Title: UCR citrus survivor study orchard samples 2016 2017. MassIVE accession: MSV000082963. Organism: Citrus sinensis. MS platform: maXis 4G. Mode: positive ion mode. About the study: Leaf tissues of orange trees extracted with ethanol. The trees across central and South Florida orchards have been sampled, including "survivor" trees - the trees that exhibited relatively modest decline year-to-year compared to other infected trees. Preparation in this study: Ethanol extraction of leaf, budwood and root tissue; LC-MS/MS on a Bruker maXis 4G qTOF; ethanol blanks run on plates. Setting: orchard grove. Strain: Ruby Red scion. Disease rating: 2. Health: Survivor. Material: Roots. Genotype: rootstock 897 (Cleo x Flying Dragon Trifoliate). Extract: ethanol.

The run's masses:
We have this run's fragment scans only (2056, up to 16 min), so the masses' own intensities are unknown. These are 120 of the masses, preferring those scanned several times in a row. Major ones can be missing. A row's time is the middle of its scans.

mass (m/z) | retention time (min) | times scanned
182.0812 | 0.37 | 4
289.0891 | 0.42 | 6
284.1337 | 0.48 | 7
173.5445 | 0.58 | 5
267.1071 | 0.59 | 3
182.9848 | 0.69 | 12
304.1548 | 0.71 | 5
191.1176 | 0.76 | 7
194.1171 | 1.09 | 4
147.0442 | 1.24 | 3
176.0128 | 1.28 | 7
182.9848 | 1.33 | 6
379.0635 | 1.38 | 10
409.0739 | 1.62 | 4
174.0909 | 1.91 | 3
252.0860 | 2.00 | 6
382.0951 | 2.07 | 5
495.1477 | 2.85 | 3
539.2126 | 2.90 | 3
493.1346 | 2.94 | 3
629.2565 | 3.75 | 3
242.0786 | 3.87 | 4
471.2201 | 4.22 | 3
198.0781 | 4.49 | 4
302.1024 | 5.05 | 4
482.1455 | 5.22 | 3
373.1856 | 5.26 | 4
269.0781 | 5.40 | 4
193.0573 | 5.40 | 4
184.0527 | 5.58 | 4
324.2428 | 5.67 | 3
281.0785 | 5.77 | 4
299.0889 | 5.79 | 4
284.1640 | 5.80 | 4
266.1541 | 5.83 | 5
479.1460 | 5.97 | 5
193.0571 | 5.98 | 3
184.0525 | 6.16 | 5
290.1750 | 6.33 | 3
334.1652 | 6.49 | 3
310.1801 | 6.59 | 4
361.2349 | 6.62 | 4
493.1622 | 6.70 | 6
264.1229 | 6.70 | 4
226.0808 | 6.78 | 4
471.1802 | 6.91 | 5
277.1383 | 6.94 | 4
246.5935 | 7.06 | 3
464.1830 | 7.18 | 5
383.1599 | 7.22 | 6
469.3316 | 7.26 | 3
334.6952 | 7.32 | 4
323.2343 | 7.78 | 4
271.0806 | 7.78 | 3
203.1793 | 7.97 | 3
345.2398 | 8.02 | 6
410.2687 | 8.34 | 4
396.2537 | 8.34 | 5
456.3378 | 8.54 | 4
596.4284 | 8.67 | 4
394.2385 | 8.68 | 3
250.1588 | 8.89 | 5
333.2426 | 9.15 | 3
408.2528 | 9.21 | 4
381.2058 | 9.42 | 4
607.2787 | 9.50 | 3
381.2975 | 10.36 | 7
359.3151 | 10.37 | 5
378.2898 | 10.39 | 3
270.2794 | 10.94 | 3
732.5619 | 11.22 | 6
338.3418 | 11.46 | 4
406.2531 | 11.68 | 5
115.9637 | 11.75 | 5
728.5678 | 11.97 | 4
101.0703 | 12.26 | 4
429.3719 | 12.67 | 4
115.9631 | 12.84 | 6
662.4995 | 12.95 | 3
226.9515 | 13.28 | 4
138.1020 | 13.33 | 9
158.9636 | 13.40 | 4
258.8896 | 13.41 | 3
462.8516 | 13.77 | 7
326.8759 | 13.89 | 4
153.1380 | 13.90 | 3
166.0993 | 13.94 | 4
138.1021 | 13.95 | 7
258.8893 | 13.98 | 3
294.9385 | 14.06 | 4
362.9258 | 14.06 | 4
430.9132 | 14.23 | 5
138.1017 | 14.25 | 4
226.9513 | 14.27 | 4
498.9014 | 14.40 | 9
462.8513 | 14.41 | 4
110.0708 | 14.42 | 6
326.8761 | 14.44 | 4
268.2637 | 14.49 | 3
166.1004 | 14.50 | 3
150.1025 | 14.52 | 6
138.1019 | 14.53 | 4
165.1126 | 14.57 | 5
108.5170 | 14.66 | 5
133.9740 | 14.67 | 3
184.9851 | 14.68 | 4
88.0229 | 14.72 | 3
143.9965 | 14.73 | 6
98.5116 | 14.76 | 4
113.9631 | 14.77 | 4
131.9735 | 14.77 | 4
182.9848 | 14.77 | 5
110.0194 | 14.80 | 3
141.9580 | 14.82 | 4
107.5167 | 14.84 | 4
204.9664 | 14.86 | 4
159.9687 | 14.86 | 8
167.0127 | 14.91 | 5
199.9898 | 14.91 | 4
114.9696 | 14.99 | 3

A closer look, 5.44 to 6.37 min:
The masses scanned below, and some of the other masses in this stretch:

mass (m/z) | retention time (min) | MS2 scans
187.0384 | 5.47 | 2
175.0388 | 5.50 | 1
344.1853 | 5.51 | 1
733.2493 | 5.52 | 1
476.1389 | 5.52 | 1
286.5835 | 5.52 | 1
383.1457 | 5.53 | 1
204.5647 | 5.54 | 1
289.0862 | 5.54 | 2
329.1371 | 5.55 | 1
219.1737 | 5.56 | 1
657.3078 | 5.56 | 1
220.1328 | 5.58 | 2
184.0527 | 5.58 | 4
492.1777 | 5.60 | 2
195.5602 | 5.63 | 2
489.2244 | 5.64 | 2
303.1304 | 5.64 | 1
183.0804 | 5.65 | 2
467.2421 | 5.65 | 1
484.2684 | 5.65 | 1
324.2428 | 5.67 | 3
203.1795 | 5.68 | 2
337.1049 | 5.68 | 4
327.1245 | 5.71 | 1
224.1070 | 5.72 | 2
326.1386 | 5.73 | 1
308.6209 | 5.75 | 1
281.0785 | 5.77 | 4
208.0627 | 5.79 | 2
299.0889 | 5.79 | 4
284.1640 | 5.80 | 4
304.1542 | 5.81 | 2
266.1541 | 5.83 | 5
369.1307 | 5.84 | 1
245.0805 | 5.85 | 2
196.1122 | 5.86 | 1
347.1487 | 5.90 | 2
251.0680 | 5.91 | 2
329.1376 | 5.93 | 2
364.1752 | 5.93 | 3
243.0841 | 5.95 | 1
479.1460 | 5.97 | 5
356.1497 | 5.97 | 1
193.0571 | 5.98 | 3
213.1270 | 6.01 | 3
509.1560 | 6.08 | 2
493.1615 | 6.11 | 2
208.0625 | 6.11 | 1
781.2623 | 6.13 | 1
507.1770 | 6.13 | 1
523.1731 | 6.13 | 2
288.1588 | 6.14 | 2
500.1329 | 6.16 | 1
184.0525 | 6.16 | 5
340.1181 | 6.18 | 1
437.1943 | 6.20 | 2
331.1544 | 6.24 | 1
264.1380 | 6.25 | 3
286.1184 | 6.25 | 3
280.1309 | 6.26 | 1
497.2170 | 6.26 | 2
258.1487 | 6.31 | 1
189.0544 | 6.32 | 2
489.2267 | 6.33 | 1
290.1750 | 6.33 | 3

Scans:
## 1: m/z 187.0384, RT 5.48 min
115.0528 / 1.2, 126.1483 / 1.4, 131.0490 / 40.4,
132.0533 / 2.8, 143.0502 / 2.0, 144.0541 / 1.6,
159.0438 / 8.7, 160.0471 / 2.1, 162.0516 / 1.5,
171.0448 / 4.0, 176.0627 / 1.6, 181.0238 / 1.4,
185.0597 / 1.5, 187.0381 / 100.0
Likely formula C11H6O3 ([M+H]+, ion C11H7O3+). A better scan would help confirm this.
Possible structures for C11H6O3 [M+H]+ (probability):
angelicin, O=c1ccc2ccc3occc3c2o1, p=18%
Pseudoisopsoralen, O=c1ccc2ccc3ccoc3c2o1, p=9%
Psoralen, O=c1ccc2cc3ccoc3cc2o1, p=7%
pyrano[3,2-b][1]benzofuran-2-one, O=c1ccc2oc3ccccc3c2o1, p=7%
furo[2,3-f]chromen-9-one, O=c1ccoc2ccc3ccoc3c12, p=6%
none of these, p=53%
Fragment ions:
187.0381: C11H7O3+ precursor
159.0438: C10H7O2+
143.0502: C10H7O+
131.0490: C9H7O+

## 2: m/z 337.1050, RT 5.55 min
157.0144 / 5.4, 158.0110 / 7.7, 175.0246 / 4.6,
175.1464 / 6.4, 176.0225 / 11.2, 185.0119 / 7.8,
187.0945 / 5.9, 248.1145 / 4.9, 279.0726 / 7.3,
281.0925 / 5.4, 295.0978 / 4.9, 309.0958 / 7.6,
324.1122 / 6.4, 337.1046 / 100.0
Composition C18H18NaO5+; not identified further. Another ion of the same compound would help confirm this.

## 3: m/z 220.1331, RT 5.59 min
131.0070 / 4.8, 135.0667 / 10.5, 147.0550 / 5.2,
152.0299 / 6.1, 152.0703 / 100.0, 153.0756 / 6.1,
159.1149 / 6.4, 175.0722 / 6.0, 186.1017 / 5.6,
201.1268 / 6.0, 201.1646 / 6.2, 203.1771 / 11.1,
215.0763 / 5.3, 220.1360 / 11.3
Likely formula C13H17NO2 ([M+H]+, ion C13H18NO2+).
Fragment ions:
159.1149: C12H15+
152.0703: C8H10NO2+

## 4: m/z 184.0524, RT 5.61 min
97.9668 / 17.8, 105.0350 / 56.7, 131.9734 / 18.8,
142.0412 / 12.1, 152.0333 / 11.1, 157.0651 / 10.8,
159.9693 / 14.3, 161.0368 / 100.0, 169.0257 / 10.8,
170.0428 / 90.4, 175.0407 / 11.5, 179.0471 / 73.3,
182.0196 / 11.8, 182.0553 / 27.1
Losses from the precursor: C2H2O to 142.0412. No formula scored well. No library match.

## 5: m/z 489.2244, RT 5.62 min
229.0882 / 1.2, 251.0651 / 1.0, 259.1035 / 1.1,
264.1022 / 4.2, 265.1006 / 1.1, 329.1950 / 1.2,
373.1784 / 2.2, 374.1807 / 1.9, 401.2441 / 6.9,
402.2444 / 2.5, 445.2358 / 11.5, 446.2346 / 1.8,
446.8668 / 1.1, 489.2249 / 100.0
Likely formula C28H34O6 ([M+Na]+, ion C28H34NaO6+). A better scan would help confirm this.
Fragment ions:
489.2249: C28H34NaO6+ precursor
445.2358: C27H34NaO4+
265.1006: C21H13+
251.0651: C14H12NaO3+

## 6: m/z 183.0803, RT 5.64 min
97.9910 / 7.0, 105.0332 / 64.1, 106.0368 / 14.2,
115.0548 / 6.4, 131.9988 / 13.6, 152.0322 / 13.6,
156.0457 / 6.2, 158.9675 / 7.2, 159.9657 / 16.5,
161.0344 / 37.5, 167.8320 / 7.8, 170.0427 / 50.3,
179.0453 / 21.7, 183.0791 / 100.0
[M+H]+ of C13H10O; best candidate, uncertain: Benzophenone, O=C(c1ccccc1)c1ccccc1. Some main peaks are unassigned, so the spectrum may be mixed.

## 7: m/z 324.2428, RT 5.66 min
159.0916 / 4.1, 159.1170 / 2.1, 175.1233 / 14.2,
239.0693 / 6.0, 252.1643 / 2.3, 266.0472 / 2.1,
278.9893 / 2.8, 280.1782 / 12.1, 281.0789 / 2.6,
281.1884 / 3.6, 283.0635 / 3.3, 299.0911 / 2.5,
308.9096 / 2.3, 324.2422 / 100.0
Likely 4-[4-(diethylamino)benzenecarboximidoyl]-N,N-diethylaniline, CCN(CC)c1ccc(C(=N)c2ccc(N(CC)CC)cc2)cc1 (C21H29N3, [M+H]+).

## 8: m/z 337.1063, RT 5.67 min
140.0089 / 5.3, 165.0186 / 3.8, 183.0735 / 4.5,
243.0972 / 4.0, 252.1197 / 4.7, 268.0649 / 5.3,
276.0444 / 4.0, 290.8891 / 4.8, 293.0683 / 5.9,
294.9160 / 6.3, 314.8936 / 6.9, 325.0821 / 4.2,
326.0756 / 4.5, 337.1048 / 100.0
Best ion formula, uncertain: C18H18NaO5+. Another ion of the same compound would help confirm this.

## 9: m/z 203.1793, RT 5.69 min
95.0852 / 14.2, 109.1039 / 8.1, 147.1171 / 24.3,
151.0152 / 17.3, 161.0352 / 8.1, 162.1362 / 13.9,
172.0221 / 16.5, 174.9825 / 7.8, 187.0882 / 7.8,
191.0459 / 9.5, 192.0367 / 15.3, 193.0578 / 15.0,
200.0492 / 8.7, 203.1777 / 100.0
Best ion formula, uncertain: C15H23+.

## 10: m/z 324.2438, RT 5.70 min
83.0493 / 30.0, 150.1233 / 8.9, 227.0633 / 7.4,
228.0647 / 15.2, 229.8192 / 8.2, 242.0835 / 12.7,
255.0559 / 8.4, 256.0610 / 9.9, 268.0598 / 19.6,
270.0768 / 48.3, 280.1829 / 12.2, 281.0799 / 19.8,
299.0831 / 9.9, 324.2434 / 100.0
Best ion formula, uncertain: C21H30N3+. A better scan would help confirm this. Some main peaks are unassigned, so the spectrum may be mixed.

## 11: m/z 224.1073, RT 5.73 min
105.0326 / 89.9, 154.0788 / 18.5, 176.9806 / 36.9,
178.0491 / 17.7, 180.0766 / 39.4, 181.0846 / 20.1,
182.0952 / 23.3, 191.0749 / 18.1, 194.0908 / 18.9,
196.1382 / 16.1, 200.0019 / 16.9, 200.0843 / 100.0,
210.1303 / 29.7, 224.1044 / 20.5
Best ion formula, uncertain: C15H14NO+. A better scan would help confirm this. Some main peaks are unassigned, so the spectrum may be mixed.

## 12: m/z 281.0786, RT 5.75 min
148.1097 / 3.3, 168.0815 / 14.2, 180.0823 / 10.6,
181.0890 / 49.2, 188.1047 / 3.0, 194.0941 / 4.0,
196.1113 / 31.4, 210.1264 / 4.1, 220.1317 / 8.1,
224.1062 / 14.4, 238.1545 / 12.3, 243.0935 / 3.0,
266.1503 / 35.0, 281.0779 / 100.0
Best ion formula, uncertain: C15H14NaO4+. A better scan would help confirm this. Some main peaks are unassigned, so the spectrum may be mixed.

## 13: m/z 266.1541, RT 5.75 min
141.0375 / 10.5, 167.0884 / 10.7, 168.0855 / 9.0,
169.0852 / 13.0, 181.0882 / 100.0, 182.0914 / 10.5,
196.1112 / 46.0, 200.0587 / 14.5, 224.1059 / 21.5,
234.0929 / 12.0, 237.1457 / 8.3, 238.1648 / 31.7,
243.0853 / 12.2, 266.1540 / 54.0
Likely formula C18H19NO ([M+H]+, ion C18H20NO+).
Fragment ions:
266.1540: C18H20NO+ precursor
224.1059: C15H14NO+
196.1112: C14H14N+

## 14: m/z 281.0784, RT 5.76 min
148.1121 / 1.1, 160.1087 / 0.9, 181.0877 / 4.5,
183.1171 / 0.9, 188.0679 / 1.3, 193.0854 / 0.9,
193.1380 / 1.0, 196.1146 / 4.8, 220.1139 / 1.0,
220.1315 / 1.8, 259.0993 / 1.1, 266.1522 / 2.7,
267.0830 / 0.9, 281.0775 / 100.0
Best ion formula, uncertain: C15H14NaO4+. A better scan would help confirm this.

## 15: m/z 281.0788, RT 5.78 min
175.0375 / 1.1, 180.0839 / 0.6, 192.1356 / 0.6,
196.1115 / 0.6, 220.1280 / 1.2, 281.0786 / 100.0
Best ion formula, uncertain: C15H14NaO4+. A better scan would help confirm this.

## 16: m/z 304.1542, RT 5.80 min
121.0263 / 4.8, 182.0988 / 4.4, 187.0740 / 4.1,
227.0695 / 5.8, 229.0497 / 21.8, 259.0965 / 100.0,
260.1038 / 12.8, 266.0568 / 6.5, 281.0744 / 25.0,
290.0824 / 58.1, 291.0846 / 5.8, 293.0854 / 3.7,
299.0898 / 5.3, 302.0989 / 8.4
Best ion formula, uncertain: C17H22NO4+.
Fragment ions:
259.0965: C15H15O4+
227.0695: C14H11O3+
187.0740: C12H11O2+

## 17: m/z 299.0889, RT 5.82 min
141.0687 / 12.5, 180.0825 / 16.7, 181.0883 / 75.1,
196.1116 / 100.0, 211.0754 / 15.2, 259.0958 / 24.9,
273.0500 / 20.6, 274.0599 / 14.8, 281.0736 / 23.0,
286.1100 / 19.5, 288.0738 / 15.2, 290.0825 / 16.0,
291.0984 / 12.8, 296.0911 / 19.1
Best ion formula, uncertain: C15H16NaO5+. A better scan would help confirm this. Some main peaks are unassigned, so the spectrum may be mixed.

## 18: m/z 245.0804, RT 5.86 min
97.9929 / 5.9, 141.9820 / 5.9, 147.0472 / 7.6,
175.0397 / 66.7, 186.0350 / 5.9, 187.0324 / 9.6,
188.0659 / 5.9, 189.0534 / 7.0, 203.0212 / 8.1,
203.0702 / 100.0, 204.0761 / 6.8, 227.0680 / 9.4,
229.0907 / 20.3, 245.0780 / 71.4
Composition C14H13O4+; not identified further. A better scan would help confirm this.
Possible structures (probability):
Apiumetin, C=C(C)C1Cc2cc3ccc(=O)oc3c(O)c2O1 as [M+H]+, p=12%
C=C(C)C1Cc2c(c(O)cc3ccc(=O)oc23)O1 as [M+H]+, p=8%
Norbraylin, CC1(C)C=Cc2c(c(O)cc3ccc(=O)oc23)O1 as [M+H]+, p=6%
Khellactone, CC1(C)Oc2ccc3ccc(=O)oc3c2C(O)C1O as [M+H-H2O]+, p=6%
none of these, p=68%
Fragment ions:
245.0780: C14H13O4+ precursor
227.0680: C14H11O3+
203.0702: C12H11O3+
189.0534: C11H9O3+
175.0397: C10H7O3+

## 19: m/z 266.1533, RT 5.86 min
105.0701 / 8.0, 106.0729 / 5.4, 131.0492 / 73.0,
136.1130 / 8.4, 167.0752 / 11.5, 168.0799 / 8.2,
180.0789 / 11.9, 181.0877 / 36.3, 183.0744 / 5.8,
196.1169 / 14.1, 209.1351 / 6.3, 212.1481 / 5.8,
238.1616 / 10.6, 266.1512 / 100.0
Likely formula C18H19NO ([M+H]+, ion C18H20NO+).
Possible structures for C18H19NO [M+H]+ (probability):
N-methyl-3-phenyl-N-(2-phenylethyl)prop-2-enamide, CN(CCc1ccccc1)C(=O)C=Cc1ccccc1, p=13%
3-phenyl-N-(4-propan-2-ylphenyl)prop-2-enamide, CC(C)c1ccc(NC(=O)C=Cc2ccccc2)cc1, p=13%
3-Acetyl-9-butylcarbazole, CCCCn1c2ccccc2c2cc(C(C)=O)ccc21, p=12%
none of these, p=62%
Fragment ions:
266.1512: C18H20NO+ precursor
180.0789: C13H10N+
168.0799: C12H10N+
136.1130: C9H14N+
131.0492: C9H7O+
105.0701: C8H9+

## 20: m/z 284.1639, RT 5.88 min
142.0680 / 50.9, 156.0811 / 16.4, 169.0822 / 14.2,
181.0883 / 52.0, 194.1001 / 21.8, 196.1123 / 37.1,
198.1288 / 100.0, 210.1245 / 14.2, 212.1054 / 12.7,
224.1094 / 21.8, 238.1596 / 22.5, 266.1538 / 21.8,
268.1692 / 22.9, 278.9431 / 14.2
Likely formula C18H21NO2 ([M+H]+, ion C18H22NO2+).
Fragment ions:
266.1538: C18H20NO+
238.1596: C17H20N+
212.1054: C14H14NO+
198.1288: C14H16N+
196.1123: C14H14N+
156.0811: C11H10N+

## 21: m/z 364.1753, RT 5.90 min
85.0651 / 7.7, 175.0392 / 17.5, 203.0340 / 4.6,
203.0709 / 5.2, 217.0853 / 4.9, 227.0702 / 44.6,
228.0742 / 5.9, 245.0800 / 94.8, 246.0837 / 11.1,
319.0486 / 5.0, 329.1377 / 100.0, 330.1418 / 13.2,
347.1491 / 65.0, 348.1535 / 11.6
[M+NH4]+ of C19H22O6; a weak lead is CC(C)CC(=O)OC1C(O)c2c(ccc3ccc(=O)oc23)OC1(C)C or something close to it.
Possible structures for C19H22O6 [M+NH4]+ (probability):
CC(C)CC(=O)OC1C(O)c2c(ccc3ccc(=O)oc23)OC1(C)C, p=34%
CC(C)CC(=O)OC1c2c(ccc3ccc(=O)oc23)OC(C)(C)C1O, p=8%
CCC(C)C(=O)OC1C(O)c2c(ccc3ccc(=O)oc23)OC1(C)C, p=6%
CCC(C)C(=O)OC1c2c(ccc3ccc(=O)oc23)OC(C)(C)C1O, p=3%
none of these, p=49%
Fragment ions:
347.1491: C19H23O6+
329.1377: C19H21O5+
245.0800: C14H13O4+
217.0853: C13H13O3+
203.0709: C12H11O3+
203.0340: C11H7O4+
175.0392: C10H7O3+
85.0651: C5H9O+

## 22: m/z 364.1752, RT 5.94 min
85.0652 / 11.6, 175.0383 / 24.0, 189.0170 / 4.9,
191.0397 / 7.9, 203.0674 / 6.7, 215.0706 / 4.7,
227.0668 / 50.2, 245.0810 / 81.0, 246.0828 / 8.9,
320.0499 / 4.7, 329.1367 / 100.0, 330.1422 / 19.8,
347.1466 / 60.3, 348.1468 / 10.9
[M+NH4]+ of C19H22O6; a weak lead is CC(C)CC(=O)OC1C(O)c2c(ccc3ccc(=O)oc23)OC1(C)C or something close to it.
Possible structures for C19H22O6 [M+NH4]+ (probability):
CC(C)CC(=O)OC1C(O)c2c(ccc3ccc(=O)oc23)OC1(C)C, p=34%
CC(C)CC(=O)OC1c2c(ccc3ccc(=O)oc23)OC(C)(C)C1O, p=8%
CCC(C)C(=O)OC1C(O)c2c(ccc3ccc(=O)oc23)OC1(C)C, p=6%
CCC(C)C(=O)OC1c2c(ccc3ccc(=O)oc23)OC(C)(C)C1O, p=3%
none of these, p=49%
Fragment ions:
347.1466: C19H23O6+
329.1367: C19H21O5+
245.0810: C14H13O4+
215.0706: C13H11O3+
175.0383: C10H7O3+
85.0652: C5H9O+

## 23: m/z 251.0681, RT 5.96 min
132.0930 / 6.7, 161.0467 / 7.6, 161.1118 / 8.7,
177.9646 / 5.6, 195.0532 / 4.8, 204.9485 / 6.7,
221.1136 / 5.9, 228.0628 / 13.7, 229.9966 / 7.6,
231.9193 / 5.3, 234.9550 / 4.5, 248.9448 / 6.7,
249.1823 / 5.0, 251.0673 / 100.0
Composition C14H12NaO3+; not identified further. Another ion of the same compound would help confirm this.

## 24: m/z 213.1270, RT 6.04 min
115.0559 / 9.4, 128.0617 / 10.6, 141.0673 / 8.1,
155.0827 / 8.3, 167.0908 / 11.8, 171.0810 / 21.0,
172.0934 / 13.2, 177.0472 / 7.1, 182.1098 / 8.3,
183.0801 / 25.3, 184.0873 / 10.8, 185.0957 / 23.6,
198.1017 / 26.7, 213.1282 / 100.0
Best ion formula, uncertain: C15H17O+.

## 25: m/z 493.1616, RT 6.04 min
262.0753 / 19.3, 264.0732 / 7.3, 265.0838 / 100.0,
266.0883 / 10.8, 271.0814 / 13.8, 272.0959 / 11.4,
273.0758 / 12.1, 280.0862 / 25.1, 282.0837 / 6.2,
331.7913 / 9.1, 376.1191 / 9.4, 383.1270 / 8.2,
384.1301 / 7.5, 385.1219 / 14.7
Likely formula C29H26O6 ([M+Na]+, ion C29H26NaO6+). A better scan would help confirm this.
Fragment ions:
273.0758: C15H13O5+

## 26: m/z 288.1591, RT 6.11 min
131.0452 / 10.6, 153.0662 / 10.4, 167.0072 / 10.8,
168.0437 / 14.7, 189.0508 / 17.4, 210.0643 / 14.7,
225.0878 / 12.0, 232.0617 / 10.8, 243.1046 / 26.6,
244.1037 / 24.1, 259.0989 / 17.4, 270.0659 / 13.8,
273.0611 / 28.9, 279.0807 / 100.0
Best ion formula, uncertain: C17H22NO3+. Some main peaks are unassigned, so the spectrum may be mixed.

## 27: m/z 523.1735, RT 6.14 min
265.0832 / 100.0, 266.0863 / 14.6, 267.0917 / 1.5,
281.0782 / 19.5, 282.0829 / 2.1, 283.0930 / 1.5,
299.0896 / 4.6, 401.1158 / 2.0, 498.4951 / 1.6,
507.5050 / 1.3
Candidate ion formulas, none certain: C20H31N2O14+ 0.09. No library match.

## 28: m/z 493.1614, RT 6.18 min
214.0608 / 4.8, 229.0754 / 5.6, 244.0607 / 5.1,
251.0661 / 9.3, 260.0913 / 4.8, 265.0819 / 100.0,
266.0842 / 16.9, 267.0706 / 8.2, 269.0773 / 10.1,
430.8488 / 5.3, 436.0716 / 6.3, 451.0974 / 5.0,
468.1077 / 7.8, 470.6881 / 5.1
Likely formula C29H26O6 ([M+Na]+, ion C29H26NaO6+). A better scan would help confirm this.
Fragment ions:
269.0773: C14H14NaO4+
265.0819: C15H14NaO3+
251.0661: C14H12NaO3+

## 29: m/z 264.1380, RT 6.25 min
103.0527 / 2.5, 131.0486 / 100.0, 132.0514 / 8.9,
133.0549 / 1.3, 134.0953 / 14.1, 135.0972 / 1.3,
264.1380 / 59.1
Likely formula C18H17NO ([M+H]+, ion C18H18NO+).
Possible structures for C18H17NO [M+H]+ (probability):
N-methyl-3-phenyl-N-[(Z)-2-phenylethenyl]prop-2-enamide, CN(C=Cc1ccccc1)C(=O)C=Cc1ccccc1, p=49%
none of these, p=51%
Fragment ions:
264.1380: C18H18NO+ precursor
134.0953: C9H12N+
131.0486: C9H7O+

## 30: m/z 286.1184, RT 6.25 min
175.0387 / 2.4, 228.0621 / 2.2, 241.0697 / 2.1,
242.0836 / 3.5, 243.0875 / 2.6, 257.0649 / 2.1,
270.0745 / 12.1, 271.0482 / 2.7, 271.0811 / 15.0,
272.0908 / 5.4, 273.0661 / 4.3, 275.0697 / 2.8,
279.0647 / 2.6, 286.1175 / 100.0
Appears at about the same time as scan 29, and the two masses fit one molecule, C18H17NO, as [M+H]+ there and [M+Na]+ here. That would make the ion C18H17NNaO+.

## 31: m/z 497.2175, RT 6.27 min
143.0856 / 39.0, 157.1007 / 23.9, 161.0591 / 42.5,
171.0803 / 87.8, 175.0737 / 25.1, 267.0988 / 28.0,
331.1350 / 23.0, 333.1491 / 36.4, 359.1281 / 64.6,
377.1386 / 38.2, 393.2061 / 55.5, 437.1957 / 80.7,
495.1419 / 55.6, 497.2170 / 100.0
Best ion formula, uncertain: C28H33O8+.
Fragment ions:
497.2170: C28H33O8+ precursor
437.1957: C26H29O6+
393.2061: C25H29O4+
377.1386: C23H21O5+
333.1491: C22H21O3+
331.1350: C15H23O8+
267.0988: C17H15O3+
175.0737: C11H11O2+
171.0803: C12H11O+
161.0591: C10H9O2+
157.1007: C12H13+
143.0856: C11H11+

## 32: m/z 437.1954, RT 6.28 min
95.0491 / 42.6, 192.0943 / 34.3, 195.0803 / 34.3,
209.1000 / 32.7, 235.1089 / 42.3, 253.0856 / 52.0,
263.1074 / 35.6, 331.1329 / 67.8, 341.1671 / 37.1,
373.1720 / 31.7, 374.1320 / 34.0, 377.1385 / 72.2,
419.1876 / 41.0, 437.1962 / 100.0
Best ion formula, uncertain: C26H29O6+.
Fragment ions:
437.1962: C26H29O6+ precursor
419.1876: C26H27O5+
377.1385: C23H21O5+
331.1329: C22H19O3+
263.1074: C18H15O2+
253.0856: C16H13O3+
235.1089: C17H15O+
209.1000: C8H17O6+
195.0803: C14H11O+
95.0491: C6H7O+

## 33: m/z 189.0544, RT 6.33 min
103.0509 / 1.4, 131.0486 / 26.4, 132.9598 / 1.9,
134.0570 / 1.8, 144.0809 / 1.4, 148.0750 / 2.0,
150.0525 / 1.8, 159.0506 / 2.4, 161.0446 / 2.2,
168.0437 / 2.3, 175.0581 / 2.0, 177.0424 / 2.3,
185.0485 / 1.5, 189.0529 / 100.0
Best ion formula, uncertain: C11H9O3+. May be an in-source fragment.
Fragment ions:
189.0529: C11H9O3+ precursor
131.0486: C9H7O+

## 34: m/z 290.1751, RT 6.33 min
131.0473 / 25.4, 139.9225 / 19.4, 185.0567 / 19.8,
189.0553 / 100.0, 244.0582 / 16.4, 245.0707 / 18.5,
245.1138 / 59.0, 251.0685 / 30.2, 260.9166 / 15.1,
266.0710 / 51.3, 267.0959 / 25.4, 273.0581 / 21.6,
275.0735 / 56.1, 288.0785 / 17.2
Best ion formula, uncertain: C17H24NO3+. Some main peaks are unassigned, so the spectrum may be mixed.

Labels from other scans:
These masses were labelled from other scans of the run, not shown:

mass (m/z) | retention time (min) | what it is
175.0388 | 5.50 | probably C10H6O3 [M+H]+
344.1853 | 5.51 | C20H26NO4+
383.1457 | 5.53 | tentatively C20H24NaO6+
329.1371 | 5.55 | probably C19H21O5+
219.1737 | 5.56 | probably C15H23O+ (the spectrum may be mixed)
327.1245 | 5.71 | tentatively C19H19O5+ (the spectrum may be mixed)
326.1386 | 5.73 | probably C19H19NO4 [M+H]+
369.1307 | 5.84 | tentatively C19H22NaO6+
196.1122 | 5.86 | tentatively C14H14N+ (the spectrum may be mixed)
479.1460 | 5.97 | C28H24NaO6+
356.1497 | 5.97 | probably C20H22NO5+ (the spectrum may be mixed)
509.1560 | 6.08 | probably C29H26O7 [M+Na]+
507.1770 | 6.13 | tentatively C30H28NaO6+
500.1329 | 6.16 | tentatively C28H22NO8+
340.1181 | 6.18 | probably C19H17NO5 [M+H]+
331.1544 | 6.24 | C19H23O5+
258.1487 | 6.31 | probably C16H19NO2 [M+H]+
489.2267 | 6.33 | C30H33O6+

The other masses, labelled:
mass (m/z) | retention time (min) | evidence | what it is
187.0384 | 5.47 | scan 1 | probably C11H6O3 [M+H]+
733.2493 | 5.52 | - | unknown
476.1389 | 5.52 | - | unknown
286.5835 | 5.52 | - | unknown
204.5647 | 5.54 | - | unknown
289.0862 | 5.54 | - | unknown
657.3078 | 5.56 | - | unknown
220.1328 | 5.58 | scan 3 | probably C13H17NO2 [M+H]+
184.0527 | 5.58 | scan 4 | unknown
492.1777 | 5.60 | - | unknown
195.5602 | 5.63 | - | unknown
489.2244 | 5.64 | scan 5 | probably C28H34O6 [M+Na]+
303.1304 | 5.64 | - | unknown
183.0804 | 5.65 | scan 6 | tentatively Benzophenone, C13H10O [M+H]+ (the spectrum may be mixed), usually a lab contaminant
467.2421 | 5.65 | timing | probably [M+H]+ of the molecule that gives 489.2244 (C28H34O6)
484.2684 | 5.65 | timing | probably [M+NH4]+ of the molecule that gives 489.2244 (C28H34O6)
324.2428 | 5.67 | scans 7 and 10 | likely 4-[4-(diethylamino)benzenecarboximidoyl]-N,N-diethylaniline, C21H29N3 [M+H]+, usually a lab contaminant
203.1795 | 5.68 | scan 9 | tentatively C15H23+
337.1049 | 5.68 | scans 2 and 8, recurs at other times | probably C18H18NaO5+ (perhaps background, or a peak's tail)
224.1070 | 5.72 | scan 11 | tentatively C15H14NO+ (the spectrum may be mixed)
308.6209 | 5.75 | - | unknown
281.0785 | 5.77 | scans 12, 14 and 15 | tentatively C15H14NaO4+ (the spectrum may be mixed)
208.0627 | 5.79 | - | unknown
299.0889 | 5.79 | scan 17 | tentatively C15H16NaO5+ (the spectrum may be mixed)
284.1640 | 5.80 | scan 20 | probably C18H21NO2 [M+H]+
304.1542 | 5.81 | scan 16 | tentatively C17H22NO4+
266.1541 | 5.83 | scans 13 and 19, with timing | probably [M+H-H2O]+ of the molecule that gives 284.1640 (C18H21NO2)
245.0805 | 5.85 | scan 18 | probably C14H13O4+
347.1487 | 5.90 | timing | probably [M+H]+ of the molecule that gives 364.1752 (C19H22O6)
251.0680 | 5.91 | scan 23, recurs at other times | probably C14H12NaO3+ (perhaps background, or a peak's tail)
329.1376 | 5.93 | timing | probably [M+H-H2O]+ of the molecule that gives 364.1752 (C19H22O6)
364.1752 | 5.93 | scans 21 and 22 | tentatively CC(C)CC(=O)OC1C(O)c2c(ccc3ccc(=O)oc23)OC1(C)C or an isomer, C19H22O6 [M+NH4]+
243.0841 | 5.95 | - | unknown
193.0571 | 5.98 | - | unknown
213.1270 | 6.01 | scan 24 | tentatively C15H17O+
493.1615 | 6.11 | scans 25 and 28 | probably C29H26O6 [M+Na]+
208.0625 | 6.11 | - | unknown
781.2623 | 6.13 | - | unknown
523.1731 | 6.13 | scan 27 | unknown
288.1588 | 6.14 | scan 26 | tentatively C17H22NO3+ (the spectrum may be mixed)
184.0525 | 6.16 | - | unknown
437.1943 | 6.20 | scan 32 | tentatively C26H29O6+
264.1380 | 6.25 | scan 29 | probably C18H17NO [M+H]+
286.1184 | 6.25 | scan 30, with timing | probably [M+Na]+ of the molecule that gives 264.1380 (C18H17NO)
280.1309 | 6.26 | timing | probably [M+Na]+ of the molecule that gives 258.1487 (C16H19NO2)
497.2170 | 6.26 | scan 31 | tentatively C28H33O8+
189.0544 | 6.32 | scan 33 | tentatively C11H9O3+
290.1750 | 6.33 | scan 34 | tentatively C17H24NO3+ (the spectrum may be mixed)

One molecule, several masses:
- At 5.64 min, 3 masses probably come from one molecule, C28H34O6: 489.2244 [M+Na]+, 467.2421 [M+H]+ and 484.2684 [M+NH4]+.
- At 5.80 min, 2 masses probably come from one molecule, C18H21NO2: 284.1640 [M+H]+ and 266.1541 [M+H-H2O]+.
- At 5.93 min, 3 masses probably come from one molecule, tentatively CC(C)CC(=O)OC1C(O)c2c(ccc3ccc(=O)oc23)OC1(C)C or an isomer (C19H22O6): 364.1752 [M+NH4]+, 347.1487 [M+H]+ and 329.1376 [M+H-H2O]+.
- At 6.25 min, 2 masses probably come from one molecule, C18H17NO: 264.1380 [M+H]+ and 286.1184 [M+Na]+.
- At 6.31 min, 2 masses probably come from one molecule, C16H19NO2: 258.1487 [M+H]+ and 280.1309 [M+Na]+.